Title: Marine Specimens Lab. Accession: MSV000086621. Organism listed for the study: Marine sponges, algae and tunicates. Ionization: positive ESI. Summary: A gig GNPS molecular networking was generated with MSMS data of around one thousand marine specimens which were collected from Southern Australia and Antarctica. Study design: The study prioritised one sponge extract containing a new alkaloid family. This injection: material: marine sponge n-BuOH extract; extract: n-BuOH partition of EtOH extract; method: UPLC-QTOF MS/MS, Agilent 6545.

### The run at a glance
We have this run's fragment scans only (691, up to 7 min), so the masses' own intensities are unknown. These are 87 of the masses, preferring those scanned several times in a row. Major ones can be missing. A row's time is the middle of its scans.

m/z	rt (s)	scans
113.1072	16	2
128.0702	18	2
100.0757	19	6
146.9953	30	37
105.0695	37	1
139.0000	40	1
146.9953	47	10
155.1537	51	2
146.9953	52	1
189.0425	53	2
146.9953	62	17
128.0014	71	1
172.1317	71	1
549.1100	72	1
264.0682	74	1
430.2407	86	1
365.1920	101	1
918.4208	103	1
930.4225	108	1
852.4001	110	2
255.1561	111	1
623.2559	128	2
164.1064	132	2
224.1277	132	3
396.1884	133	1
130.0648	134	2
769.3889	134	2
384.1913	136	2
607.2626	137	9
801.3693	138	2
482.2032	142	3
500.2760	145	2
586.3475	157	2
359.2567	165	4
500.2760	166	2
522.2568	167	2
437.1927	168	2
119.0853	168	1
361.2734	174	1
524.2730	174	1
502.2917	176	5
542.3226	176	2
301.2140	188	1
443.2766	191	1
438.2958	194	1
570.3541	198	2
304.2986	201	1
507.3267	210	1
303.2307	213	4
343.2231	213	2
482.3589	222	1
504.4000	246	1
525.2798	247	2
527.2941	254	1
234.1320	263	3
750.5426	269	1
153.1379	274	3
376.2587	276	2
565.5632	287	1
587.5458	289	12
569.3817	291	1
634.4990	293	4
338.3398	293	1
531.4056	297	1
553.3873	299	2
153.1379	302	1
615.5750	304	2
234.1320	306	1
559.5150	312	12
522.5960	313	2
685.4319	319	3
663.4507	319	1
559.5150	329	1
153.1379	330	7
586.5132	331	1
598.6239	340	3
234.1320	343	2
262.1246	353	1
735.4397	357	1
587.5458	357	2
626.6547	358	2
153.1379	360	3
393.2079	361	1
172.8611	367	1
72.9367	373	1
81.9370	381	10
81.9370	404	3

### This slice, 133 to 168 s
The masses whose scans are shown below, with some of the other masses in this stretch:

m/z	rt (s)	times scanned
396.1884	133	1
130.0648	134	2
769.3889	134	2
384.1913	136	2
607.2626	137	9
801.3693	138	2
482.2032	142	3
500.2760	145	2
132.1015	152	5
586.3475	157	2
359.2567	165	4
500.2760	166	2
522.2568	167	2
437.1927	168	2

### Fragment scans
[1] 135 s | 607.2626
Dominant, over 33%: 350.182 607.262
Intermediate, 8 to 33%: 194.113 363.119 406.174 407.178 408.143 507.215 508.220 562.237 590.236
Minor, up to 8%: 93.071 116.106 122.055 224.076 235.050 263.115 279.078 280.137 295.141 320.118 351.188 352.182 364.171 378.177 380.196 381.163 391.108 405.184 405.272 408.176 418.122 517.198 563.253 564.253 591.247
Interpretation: Precursor loses NH3 to 590.236. Fragments with one fitting formula: 93.071 C7H9+. Formula candidates: C25H43N4O11S+, score 0.12.

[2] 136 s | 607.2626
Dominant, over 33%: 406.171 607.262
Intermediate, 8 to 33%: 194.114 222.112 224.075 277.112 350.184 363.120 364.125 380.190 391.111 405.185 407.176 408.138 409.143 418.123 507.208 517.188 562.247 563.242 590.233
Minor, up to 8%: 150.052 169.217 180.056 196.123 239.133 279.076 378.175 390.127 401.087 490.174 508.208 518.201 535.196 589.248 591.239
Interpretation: Formula candidates: C33H39N2O9+, score 0.17.

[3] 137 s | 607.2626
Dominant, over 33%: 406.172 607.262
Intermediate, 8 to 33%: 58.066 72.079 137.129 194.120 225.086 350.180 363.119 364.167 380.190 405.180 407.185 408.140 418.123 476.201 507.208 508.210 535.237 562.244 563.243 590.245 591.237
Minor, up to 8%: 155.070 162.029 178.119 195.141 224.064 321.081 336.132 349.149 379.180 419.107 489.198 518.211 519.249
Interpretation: Precursor loses CH3NO to 562.244. Fragments with one fitting formula: 72.079 C4H10N+, 58.066 C3H8N+.

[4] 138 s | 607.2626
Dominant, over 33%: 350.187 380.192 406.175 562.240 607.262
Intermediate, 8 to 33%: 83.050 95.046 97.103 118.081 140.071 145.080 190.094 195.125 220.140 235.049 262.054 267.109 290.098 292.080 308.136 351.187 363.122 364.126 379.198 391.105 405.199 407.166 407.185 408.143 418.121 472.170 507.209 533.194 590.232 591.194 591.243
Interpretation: Precursor loses CH3NO to 562.240. Fragments with one fitting formula: 140.071 C7H10NO2+, 83.050 C5H7O+.

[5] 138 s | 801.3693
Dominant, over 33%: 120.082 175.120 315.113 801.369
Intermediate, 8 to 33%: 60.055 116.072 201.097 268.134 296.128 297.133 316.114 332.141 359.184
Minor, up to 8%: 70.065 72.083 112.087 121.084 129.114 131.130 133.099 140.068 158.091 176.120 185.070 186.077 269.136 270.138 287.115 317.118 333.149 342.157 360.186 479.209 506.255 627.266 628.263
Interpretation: Fragments with one fitting formula: 116.072 C5H10NO2+, 70.065 C4H8N+.

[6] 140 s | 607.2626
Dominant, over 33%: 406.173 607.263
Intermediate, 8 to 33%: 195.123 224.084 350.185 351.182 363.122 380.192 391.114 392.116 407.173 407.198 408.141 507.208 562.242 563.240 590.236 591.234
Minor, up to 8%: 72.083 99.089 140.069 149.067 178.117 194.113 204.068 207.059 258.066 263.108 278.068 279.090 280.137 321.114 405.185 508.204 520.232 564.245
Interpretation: Precursor loses NH3 to 590.236, CH3NO to 562.242.

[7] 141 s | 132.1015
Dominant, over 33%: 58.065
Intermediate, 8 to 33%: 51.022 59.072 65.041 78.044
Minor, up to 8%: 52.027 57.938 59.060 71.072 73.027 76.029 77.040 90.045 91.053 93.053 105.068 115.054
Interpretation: Ion formula C6H14NO2+; adduct and structure open. A better scan would help confirm this.
Peak formulas, by exact mass: m/z 73.027 C3H5O2+ loss of C3H9N; m/z 58.065 C3H8N+ loss of C3H6O2; m/z 51.022 C4H3+
Candidates, with the chance of each: (3-hydroxy-2-oxopropyl)-trimethylazanium, C[N+](C)(C)CC(=O)CO as [M]+, p=0.04; Alanine betaine, CC(C(=O)[O-])[N+](C)(C)C as [M]+, p=0.04; (2-methoxy-2-oxoethyl)-trimethylazanium, COC(=O)C[N+](C)(C)C as [M]+, p=0.03; none of these, p=0.89

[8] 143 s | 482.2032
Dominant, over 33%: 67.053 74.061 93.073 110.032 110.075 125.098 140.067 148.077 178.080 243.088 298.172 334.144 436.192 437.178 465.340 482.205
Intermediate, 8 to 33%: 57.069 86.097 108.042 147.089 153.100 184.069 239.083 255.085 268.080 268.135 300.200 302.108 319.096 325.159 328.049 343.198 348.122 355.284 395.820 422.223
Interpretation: Fragments with one fitting formula: 86.097 C5H12N+, 74.061 C3H8NO+, 57.069 C4H9+. Possible markers: 86.097 (leucine or isoleucine immonium).

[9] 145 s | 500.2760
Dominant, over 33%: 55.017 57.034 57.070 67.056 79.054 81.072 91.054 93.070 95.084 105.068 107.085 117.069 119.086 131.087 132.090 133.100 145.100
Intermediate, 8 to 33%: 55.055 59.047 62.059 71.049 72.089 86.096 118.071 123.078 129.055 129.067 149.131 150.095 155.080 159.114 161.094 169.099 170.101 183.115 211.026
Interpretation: Best ion formula, uncertain: C25H43NO7P+.
Peak formulas, by exact mass: m/z 183.115 C7H20O3P+; m/z 149.131 C11H17+; m/z 145.100 C11H13+; m/z 133.100 C10H13+; m/z 129.055 C6H9O3+; m/z 119.086 C9H11+; m/z 117.069 C9H9+; m/z 107.085 C8H11+; m/z 95.084 C7H11+; m/z 93.070 C7H9+; m/z 91.054 C7H7+; m/z 86.096 C5H12N+; m/z 79.054 C6H7+; m/z 71.049 C4H7O+; m/z 62.059 C2H8NO+; m/z 57.070 C4H9+; m/z 57.034 C3H5O+; m/z 55.055 C4H7+; m/z 55.017 C3H3O+

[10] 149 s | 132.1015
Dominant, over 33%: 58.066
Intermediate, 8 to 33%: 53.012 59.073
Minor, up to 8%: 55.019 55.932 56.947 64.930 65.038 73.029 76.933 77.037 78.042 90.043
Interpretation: Ion formula C6H14NO2+; adduct and structure open. A better scan would help confirm this.
Peak formulas, by exact mass: m/z 65.038 C5H5+; m/z 58.066 C3H8N+ loss of C3H6O2
Candidates, with the chance of each: Alanine betaine, CC(C(=O)[O-])[N+](C)(C)C as [M+H]+, p=0.30; (2-methoxy-2-oxoethyl)-trimethylazanium, COC(=O)C[N+](C)(C)C as [M]+, p=0.06; Beta-alanine betaine, C[N+](C)(C)CCC(=O)[O-] as [M+H]+, p=0.04; (3-hydroxy-2-oxopropyl)-trimethylazanium, C[N+](C)(C)CC(=O)CO as [M]+, p=0.03; none of these, p=0.57

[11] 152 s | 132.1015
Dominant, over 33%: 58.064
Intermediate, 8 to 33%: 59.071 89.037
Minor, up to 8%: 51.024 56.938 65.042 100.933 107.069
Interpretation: Ion formula C6H14NO2+; adduct and structure open. A better scan would help confirm this.
Peak formulas, by exact mass: m/z 58.064 C3H8N+ loss of C3H6O2; m/z 51.024 C4H3+
Candidates, with the chance of each: Alanine betaine, CC(C(=O)[O-])[N+](C)(C)C as [M+H]+, p=0.30; (2-methoxy-2-oxoethyl)-trimethylazanium, COC(=O)C[N+](C)(C)C as [M]+, p=0.06; Beta-alanine betaine, C[N+](C)(C)CCC(=O)[O-] as [M+H]+, p=0.04; (3-hydroxy-2-oxopropyl)-trimethylazanium, C[N+](C)(C)CC(=O)CO as [M]+, p=0.03; none of these, p=0.57

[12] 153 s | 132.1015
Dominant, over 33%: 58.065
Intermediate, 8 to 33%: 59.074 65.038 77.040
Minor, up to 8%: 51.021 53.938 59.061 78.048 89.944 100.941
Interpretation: C6H14NO2+; most likely C6H13NO2 as [M+H]+. No structure assigned.
Peak formulas, by exact mass: m/z 65.038 C5H5+; m/z 58.065 C3H8N+ loss of C3H6O2
Candidates, with the chance of each: Alanine betaine, CC(C(=O)[O-])[N+](C)(C)C as [M+H]+, p=0.33; (2-methoxy-2-oxoethyl)-trimethylazanium, COC(=O)C[N+](C)(C)C as [M]+, p=0.07; Beta-alanine betaine, C[N+](C)(C)CCC(=O)[O-] as [M+H]+, p=0.04; (3-hydroxy-2-oxopropyl)-trimethylazanium, C[N+](C)(C)CC(=O)CO as [M]+, p=0.04; none of these, p=0.52

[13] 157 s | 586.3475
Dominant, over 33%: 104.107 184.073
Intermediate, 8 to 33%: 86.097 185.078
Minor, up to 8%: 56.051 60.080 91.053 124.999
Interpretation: [M+H]+ of PC 22:4, C30H52NO8P.
Peak formulas, by exact mass: m/z 184.073 C5H15NO4P+; m/z 124.999 C2H6O4P+; m/z 104.107 C5H14NO+; m/z 86.097 C5H12N+

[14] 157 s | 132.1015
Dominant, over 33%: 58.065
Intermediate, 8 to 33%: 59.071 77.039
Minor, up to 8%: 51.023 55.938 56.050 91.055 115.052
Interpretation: C6H14NO2+; most likely C6H13NO2 as [M+H]+. No structure assigned. A better scan would help confirm this.
Peak formulas, by exact mass: m/z 58.065 C3H8N+ loss of C3H6O2; m/z 51.023 C4H3+

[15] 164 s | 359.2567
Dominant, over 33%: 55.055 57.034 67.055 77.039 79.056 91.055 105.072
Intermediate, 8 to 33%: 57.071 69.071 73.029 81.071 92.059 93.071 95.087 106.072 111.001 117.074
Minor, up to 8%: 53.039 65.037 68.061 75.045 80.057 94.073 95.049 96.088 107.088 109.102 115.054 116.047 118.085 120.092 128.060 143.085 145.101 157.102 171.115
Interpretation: Ion formula C23H35O3+; adduct and structure open.
Peak formulas, by exact mass: m/z 157.102 C12H13+; m/z 145.101 C11H13+; m/z 143.085 C11H11+; m/z 115.054 C9H7+; m/z 109.102 C8H13+; m/z 95.087 C7H11+; m/z 95.049 C6H7O+; m/z 93.071 C7H9+; m/z 91.055 C7H7+; m/z 81.071 C6H9+; m/z 77.039 C6H5+; m/z 75.045 C3H7O2+; m/z 73.029 C3H5O2+; m/z 69.071 C5H9+; m/z 67.055 C5H7+; m/z 57.071 C4H9+; m/z 57.034 C3H5O+; m/z 55.055 C4H7+; m/z 53.039 C4H5+

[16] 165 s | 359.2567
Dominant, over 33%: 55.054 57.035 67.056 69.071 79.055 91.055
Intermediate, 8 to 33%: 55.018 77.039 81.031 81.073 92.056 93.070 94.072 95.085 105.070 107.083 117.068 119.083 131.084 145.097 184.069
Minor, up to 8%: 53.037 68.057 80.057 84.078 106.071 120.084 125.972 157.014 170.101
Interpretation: Ion formula C23H35O3+; adduct and structure open.
Peak formulas, by exact mass: m/z 131.084 C10H11+; m/z 117.068 C9H9+; m/z 105.070 C8H9+; m/z 95.085 C7H11+; m/z 93.070 C7H9+; m/z 91.055 C7H7+; m/z 79.055 C6H7+; m/z 77.039 C6H5+; m/z 69.071 C5H9+; m/z 55.054 C4H7+; m/z 55.018 C3H3O+; m/z 53.037 C4H5+

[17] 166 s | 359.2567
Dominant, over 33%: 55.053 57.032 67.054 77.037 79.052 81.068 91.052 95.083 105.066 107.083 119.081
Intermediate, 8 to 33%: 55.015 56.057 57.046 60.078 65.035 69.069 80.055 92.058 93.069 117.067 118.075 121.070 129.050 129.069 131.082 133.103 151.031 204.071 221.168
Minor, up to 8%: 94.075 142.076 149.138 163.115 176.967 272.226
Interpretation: Fragments with one fitting formula: 149.138 C5H17N4O+, 69.069 C5H9+, 57.032 C3H5O+, 55.053 C4H7+.

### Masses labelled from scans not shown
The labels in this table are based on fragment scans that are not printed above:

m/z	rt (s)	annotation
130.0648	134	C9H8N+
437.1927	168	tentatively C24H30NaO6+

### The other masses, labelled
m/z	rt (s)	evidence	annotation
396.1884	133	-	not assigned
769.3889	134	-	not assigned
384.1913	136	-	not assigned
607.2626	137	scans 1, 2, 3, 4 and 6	not assigned
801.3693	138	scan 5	not assigned
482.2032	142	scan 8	not assigned
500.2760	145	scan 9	tentatively C25H43NO7P+
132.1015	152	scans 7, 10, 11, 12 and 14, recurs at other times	probably C6H13NO2 [M+H]+ (perhaps background, or a peak's tail)
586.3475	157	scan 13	PC 22:4, C30H52NO8P [M+H]+
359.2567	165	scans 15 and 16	C23H35O3+
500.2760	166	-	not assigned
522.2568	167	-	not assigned